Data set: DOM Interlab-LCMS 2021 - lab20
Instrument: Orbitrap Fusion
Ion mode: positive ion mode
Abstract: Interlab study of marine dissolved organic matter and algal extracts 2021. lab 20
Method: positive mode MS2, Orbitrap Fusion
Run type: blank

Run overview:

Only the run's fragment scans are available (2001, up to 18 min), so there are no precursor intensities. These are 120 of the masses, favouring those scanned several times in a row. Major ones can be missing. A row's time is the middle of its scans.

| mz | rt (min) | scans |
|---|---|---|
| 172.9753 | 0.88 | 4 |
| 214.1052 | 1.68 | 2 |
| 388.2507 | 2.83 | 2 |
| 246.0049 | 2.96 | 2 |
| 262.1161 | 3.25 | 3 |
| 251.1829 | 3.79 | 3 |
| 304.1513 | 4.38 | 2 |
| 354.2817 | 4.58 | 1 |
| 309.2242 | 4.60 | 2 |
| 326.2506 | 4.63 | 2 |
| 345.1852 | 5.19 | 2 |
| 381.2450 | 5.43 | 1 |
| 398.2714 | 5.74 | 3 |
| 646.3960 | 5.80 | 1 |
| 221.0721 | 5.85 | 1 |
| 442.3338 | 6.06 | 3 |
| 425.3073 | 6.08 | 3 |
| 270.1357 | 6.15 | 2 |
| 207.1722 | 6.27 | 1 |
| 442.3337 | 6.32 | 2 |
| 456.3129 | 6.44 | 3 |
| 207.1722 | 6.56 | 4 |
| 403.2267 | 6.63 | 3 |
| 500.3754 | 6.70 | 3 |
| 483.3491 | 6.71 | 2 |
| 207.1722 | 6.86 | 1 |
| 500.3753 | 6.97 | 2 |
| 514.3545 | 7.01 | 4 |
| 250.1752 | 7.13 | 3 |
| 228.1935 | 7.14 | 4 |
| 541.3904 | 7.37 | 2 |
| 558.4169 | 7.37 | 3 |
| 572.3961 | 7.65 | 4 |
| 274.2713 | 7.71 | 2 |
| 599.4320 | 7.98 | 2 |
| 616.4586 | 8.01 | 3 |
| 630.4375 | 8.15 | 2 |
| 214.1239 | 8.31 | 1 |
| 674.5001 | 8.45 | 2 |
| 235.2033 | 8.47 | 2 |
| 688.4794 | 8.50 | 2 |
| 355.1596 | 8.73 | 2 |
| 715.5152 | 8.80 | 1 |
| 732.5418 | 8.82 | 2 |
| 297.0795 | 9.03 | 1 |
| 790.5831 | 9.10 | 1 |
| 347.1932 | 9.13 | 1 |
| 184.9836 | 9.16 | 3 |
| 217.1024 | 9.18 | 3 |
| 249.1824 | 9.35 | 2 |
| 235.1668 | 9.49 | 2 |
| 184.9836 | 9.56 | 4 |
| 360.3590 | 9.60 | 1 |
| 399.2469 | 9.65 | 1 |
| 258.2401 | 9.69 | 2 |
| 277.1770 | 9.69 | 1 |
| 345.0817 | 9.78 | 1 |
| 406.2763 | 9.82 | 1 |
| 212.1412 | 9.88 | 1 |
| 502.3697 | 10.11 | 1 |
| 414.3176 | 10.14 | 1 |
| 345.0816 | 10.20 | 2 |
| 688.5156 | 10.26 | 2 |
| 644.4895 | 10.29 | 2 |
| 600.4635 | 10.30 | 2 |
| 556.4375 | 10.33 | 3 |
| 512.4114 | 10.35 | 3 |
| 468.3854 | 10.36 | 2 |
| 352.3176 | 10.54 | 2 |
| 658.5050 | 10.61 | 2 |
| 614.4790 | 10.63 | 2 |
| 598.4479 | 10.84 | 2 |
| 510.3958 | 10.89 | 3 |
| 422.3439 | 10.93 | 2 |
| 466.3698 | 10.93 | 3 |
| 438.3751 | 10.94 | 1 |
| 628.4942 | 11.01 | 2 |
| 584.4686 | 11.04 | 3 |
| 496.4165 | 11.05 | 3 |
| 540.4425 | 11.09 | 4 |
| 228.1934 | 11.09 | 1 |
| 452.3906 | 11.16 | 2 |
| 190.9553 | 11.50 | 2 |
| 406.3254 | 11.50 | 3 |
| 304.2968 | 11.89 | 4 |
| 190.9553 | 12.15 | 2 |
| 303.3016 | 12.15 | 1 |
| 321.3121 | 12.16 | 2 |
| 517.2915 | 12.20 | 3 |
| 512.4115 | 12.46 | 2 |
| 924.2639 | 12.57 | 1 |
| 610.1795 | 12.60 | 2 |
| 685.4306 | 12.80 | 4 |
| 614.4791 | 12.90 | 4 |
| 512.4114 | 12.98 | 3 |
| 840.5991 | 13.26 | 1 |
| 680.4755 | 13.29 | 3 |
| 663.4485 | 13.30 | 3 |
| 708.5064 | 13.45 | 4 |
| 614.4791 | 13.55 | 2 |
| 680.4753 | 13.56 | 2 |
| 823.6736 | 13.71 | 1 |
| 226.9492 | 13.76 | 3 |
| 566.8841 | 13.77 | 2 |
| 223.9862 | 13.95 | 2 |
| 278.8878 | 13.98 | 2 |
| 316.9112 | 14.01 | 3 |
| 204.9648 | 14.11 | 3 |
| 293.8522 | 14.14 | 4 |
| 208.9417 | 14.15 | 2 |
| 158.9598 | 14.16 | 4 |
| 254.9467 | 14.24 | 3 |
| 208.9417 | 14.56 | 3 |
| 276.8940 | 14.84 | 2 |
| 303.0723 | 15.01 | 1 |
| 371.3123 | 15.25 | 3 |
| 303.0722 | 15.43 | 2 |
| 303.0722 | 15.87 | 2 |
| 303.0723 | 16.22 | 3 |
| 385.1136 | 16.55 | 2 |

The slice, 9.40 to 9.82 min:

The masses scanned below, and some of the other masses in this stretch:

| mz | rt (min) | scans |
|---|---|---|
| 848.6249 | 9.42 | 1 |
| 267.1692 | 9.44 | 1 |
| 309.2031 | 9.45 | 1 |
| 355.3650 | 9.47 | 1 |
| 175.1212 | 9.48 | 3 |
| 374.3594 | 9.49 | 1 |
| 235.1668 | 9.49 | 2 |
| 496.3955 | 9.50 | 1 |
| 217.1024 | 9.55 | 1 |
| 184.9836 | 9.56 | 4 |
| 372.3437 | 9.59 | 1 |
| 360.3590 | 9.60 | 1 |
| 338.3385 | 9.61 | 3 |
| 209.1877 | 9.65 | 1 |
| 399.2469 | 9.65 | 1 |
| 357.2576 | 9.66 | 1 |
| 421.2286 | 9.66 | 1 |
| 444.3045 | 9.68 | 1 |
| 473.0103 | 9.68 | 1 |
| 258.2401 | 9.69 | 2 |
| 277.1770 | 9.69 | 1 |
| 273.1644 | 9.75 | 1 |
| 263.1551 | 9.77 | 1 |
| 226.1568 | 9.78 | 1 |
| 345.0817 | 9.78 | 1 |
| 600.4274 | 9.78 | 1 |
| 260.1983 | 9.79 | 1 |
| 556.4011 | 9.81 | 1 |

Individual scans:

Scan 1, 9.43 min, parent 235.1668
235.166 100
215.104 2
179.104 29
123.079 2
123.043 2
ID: Composition C15H23O2+; not identified further. Confidence 1.00.
Peak formulas, by exact mass:
123.043 C7H7O2+
123.079 C8H11O+
179.104 C11H15O2+
235.166 precursor

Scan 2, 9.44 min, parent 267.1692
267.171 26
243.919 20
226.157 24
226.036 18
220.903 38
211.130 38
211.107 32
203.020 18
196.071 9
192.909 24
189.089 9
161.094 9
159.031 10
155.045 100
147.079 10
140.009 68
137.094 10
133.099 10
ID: Tentatively Tributyl phosphate, CCCCOP(=O)(OCCCC)OCCCC or a related isomer (C12H27O4P, [M+H]+).

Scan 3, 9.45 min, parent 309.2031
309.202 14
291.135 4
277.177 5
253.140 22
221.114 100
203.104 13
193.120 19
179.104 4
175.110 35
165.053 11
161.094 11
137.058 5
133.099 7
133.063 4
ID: Composition C18H29O4+; not identified further. Confidence 0.99.
Peak formulas, by exact mass:
133.063 C9H9O+
133.099 C10H13+
137.058 C8H9O2+
161.094 C11H13O+
165.053 C9H9O3+
175.110 C12H15O+
179.104 C11H15O2+
193.120 C12H17O2+
221.114 C13H17O3+
253.140 C14H21O4+
277.177 C17H25O3+
309.202 precursor

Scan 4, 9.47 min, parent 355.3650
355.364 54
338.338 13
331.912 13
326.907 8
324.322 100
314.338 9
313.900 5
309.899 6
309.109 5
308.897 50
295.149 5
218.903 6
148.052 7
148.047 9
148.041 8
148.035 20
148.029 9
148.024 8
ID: Ion formula probably C22H47N2O+. Confidence 0.80.
Peak formulas, by exact mass:
314.338 C20H44NO+
324.322 C21H42NO+
338.338 C22H44NO+
355.364 precursor
Structure candidates for C22H46N2O [M+H]+, most likely first:
N-[3-(methylamino)propyl]octadecanamide, CCCCCCCCCCCCCCCCCC(=O)NCCCNC: 0.14
other: 0.86

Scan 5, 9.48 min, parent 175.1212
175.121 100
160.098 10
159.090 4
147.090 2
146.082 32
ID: Likely formula C11H14N2 ([M+H]+, ion C11H15N2+). Confidence 0.91.
Peak formulas, by exact mass:
146.082 C9H10N2+•
147.090 C9H11N2+
159.090 C10H11N2+
160.098 C10H12N2+•
175.121 precursor
Structure candidates, most likely first:
6-methyl-2-propyl-1H-benzimidazole, CCCc1nc2ccc(C)cc2[nH]1 as [M+H]+: 0.19
1-ethyl-2,3-dimethylbenzimidazol-3-ium, CCn1c(C)[n+](C)c2ccccc21 as [M]+: 0.03
other: 0.78

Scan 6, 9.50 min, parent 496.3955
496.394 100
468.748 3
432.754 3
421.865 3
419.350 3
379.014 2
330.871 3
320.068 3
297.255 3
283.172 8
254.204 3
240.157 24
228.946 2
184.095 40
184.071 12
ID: Tentative formulas, best first: C29H54NO5+ 0.22. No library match.

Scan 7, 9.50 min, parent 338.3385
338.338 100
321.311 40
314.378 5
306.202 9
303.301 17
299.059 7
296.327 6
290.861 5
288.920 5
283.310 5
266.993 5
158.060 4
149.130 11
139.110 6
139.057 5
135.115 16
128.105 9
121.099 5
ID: Likely formula C22H43NO ([M+H]+, ion C22H44NO+). Confidence 0.79.
Peak formulas, by exact mass:
121.099 C9H13+
128.105 C7H14NO+
135.115 C10H15+
139.110 C9H15O+
149.130 C11H17+
296.327 C20H42N+
303.301 C22H39+
321.311 C22H41O+
338.338 precursor

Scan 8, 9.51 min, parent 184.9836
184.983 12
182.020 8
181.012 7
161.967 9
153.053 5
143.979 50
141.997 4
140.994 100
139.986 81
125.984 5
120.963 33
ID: Losses from the precursor: CO2 to 140.994. Formula: undetermined. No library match.

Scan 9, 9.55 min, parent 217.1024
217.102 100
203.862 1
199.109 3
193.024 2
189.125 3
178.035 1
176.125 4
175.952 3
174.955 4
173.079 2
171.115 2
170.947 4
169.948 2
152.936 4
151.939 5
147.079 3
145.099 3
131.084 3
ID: By mass alone: 171.115 C13H15+, 145.099 C11H13+, 131.084 C10H11+. Formula: undetermined. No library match.

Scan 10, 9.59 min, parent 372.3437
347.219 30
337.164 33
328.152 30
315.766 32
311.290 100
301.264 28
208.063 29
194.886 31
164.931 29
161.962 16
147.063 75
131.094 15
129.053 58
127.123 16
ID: Ion formula probably C22H46NO3+.

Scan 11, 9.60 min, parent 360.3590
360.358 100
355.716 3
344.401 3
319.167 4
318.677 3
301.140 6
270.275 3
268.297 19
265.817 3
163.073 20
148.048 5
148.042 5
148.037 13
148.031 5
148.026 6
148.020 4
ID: Ion formula probably C25H46N+.

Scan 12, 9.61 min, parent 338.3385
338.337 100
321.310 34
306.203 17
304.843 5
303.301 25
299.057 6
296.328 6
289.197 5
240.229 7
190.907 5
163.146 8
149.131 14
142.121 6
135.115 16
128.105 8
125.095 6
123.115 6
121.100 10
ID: Composition C22H44NO+; not identified further. Confidence 1.00.
Peak formulas, by exact mass:
121.100 C9H13+
123.115 C9H15+
125.095 C8H13O+
128.105 C7H14NO+
135.115 C10H15+
142.121 C8H16NO+
149.131 C11H17+
163.146 C12H19+
240.229 C15H30NO+
296.328 C20H42N+
303.301 C22H39+
338.337 precursor

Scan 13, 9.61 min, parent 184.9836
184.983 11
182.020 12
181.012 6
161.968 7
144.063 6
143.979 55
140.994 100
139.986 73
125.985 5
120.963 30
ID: Losses from the precursor: CO2 to 140.994. Formula: undetermined. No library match.

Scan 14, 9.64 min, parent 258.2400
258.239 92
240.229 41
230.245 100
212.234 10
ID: Likely formula C15H31NO2 ([M+H]+, ion C15H32NO2+). Confidence 0.93.
Peak formulas, by exact mass:
212.234 C14H30N+
230.245 C14H32NO+
240.229 C15H30NO+
258.239 precursor

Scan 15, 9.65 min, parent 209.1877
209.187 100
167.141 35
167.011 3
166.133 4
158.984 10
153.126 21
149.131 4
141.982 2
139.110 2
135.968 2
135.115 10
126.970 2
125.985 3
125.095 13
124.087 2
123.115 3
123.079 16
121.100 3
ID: Composition C14H25O+; not identified further. Confidence 1.00.
Peak formulas, by exact mass:
121.100 C9H13+
123.079 C8H11O+
123.115 C9H15+
125.095 C8H13O+
135.115 C10H15+
139.110 C9H15O+
149.131 C11H17+
153.126 C10H17O+
167.141 C11H19O+
209.187 precursor

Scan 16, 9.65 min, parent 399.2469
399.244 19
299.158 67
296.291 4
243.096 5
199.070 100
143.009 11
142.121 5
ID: [M+H]+ of Tri(butoxyethyl)phosphate (C18H39O7P); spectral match. CCCCOCCOP(=O)(OCCOCCCC)OCCOCCCC The spectrum does not separate it from CCCCOC(C)OP(=O)(OC(C)OCCCC)OC(C)OCCCC.
Peak formulas, by exact mass:
143.009 C2H8O5P+
199.070 C6H16O5P+
243.096 C8H20O6P+
299.158 C12H28O6P+
399.244 precursor

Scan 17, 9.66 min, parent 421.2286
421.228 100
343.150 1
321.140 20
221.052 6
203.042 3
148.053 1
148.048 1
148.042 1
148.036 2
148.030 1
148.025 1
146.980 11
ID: Comes out with scan 16, and the two masses fit one molecule, C18H39O7P, as [M+H]+ there and [M+Na]+ here. The ion is then C18H39NaO7P+.
Peak formulas, by exact mass:
146.980 C2H5NaO4P+
203.042 C6H13NaO4P+
221.052 C6H15NaO5P+
321.140 C12H27NaO6P+
421.228 precursor
Structure candidates for C18H39O7P [M+Na]+, most likely first:
Tri(butoxyethyl)phosphate, CCCCOCCOP(=O)(OCCOCCCC)OCCOCCCC: 0.17
other: 0.83

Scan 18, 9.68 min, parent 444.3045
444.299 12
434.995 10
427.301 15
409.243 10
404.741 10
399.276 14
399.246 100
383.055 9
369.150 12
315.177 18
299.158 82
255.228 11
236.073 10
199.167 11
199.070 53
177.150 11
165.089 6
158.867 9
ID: Likely formula C20H43O7P ([M+NH4]+, ion C20H47NO7P+). This scan alone may not settle the call. Confidence 0.79.
Peak formulas, by exact mass:
165.089 C10H13O2+
199.070 C6H16O5P+
199.167 C12H23O2+
299.158 C12H28O6P+
399.246 C18H40O7P+
444.299 precursor

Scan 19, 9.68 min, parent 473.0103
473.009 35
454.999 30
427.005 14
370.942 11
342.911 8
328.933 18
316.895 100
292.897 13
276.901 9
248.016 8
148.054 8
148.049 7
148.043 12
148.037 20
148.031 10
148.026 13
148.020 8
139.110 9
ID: Losses from the precursor: H2O to 454.999, CH2O2 to 427.005. By mass alone: 139.110 C9H15O+. Formula: undetermined. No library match.

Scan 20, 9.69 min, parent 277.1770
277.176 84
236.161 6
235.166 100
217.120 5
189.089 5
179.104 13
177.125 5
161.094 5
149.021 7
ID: Likely formula C17H24O3 ([M+H]+, ion C17H25O3+). Confidence 0.71.
Peak formulas, by exact mass:
149.021 C8H5O3+
161.094 C11H13O+
177.125 C12H17O+
179.104 C11H15O2+
189.089 C12H13O2+
217.120 C14H17O2+
235.166 C15H23O2+
277.176 precursor
Structure candidates for C17H24O3 [M+H]+, most likely first:
(3,6-ditert-butyl-2-formylphenyl) acetate, CC(=O)Oc1c(C(C)(C)C)ccc(C(C)(C)C)c1C=O: 0.09
(2,6-ditert-butyl-4-formylphenyl) acetate, CC(=O)Oc1c(C(C)(C)C)cc(C=O)cc1C(C)(C)C: 0.04
CC(=O)OC=C1C=C(C(C)(C)C)C(=O)C(C(C)(C)C)=C1: 0.03
other: 0.84

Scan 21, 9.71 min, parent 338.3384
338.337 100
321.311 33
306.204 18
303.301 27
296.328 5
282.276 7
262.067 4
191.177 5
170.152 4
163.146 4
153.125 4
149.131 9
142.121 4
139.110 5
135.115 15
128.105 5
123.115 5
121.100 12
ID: Likely the lipid FA 22:1 amide (C22H43NO, [M+H]+). Confidence 0.75.
Peak formulas, by exact mass:
121.100 C9H13+
123.115 C9H15+
128.105 C7H14NO+
135.115 C10H15+
139.110 C9H15O+
142.121 C8H16NO+
149.131 C11H17+
153.125 C10H17O+
163.146 C12H19+
170.152 C10H20NO+
282.276 C18H36NO+
296.328 C20H42N+
303.301 C22H39+
321.311 C22H41O+
338.337 precursor

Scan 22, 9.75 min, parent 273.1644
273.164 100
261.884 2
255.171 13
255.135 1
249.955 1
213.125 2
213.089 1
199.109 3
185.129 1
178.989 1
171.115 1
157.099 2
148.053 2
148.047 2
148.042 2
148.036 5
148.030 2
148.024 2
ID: By mass alone: 171.115 C13H15+, 157.099 C12H13+. Formula: undetermined. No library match.

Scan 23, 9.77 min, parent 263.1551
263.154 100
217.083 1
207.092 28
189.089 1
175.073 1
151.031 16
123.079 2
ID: Likely formula C15H22N2S ([M+H]+, ion C15H23N2S+). Confidence 0.82. Likely class: Benzothiazoles.
Peak formulas, by exact mass:
151.031 C7H7N2S+
207.092 C11H15N2S+
263.154 precursor
Structure candidates for C15H22N2S [M+H]+, most likely first:
N,N-dibutyl-1,3-benzothiazol-2-amine, CCCCN(CCCC)c1nc2ccccc2s1: 0.51
N,N-bis(2-methylpropyl)-1,3-benzothiazol-2-amine, CC(C)CN(CC(C)C)c1nc2ccccc2s1: 0.04
other: 0.45

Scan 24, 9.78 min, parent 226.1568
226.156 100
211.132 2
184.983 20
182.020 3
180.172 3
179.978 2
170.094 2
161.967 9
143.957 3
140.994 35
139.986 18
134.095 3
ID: Ion formula probably C16H20N+. The call may need more than this one scan.

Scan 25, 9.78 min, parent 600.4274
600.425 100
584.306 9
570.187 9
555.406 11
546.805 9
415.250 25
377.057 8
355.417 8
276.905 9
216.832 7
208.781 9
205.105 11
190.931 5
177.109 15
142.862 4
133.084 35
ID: Losses from the precursor: CH3NO to 555.406. By mass alone: 133.084 C6H13O3+. Possible markers: 133.084 (polyethylene glycol unit). Formula: undetermined. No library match.

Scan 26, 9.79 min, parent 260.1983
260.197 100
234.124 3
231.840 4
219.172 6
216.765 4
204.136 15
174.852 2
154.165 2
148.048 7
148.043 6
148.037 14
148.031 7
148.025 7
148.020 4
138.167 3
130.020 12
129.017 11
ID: Ion formula probably C17H26NO+.

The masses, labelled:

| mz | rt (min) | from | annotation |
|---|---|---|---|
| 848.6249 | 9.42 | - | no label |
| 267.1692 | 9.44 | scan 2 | tentatively Tributyl phosphate or an isomer, C12H27O4P [M+H]+, usually a lab contaminant |
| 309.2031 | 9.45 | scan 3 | C18H29O4+ |
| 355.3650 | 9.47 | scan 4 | tentatively C22H47N2O+ |
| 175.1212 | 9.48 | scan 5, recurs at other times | probably C11H14N2 [M+H]+ (perhaps background, or a peak's tail) |
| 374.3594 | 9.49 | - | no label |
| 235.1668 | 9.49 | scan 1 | C15H23O2+ |
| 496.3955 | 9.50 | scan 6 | no label |
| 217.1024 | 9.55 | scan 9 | no label |
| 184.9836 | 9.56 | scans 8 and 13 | no label |
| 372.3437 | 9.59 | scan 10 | tentatively C22H46NO3+ |
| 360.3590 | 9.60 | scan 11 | tentatively C25H46N+ |
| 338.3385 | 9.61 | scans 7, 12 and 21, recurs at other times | likely FA 22:1 amide, C22H43NO [M+H]+, usually a lab contaminant (perhaps background, or a peak's tail) |
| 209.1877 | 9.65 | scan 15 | C14H25O+ |
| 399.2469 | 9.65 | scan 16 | putatively Tri(butoxyethyl)phosphate or an isomer, C18H39O7P [M+H]+, usually a lab contaminant |
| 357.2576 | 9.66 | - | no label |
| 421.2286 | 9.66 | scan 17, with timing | probably [M+Na]+ of the molecule that gives 399.2469 (putatively Tri(butoxyethyl)phosphate or an isomer), usually a lab contaminant |
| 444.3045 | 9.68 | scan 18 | probably C20H43O7P [M+NH4]+ |
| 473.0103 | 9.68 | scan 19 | no label |
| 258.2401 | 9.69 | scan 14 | probably C15H31NO2 [M+H]+ |
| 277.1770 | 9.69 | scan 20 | probably C17H24O3 [M+H]+ |
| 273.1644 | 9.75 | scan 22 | no label |
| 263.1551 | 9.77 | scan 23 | probably C15H22N2S [M+H]+ |
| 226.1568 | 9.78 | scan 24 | tentatively C16H20N+ |
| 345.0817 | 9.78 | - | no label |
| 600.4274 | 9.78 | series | probably an ethoxylated polymer, one of a series with steps of C2H4O |
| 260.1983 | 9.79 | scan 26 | tentatively C17H26NO+ |
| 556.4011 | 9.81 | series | probably an ethoxylated polymer, one of a series with steps of C2H4O |

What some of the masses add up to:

- At 9.65 min, 2 masses probably come from one molecule, putatively Tri(butoxyethyl)phosphate or an isomer (C18H39O7P), usually a lab contaminant: 399.2469 [M+H]+ and 421.2286 [M+Na]+.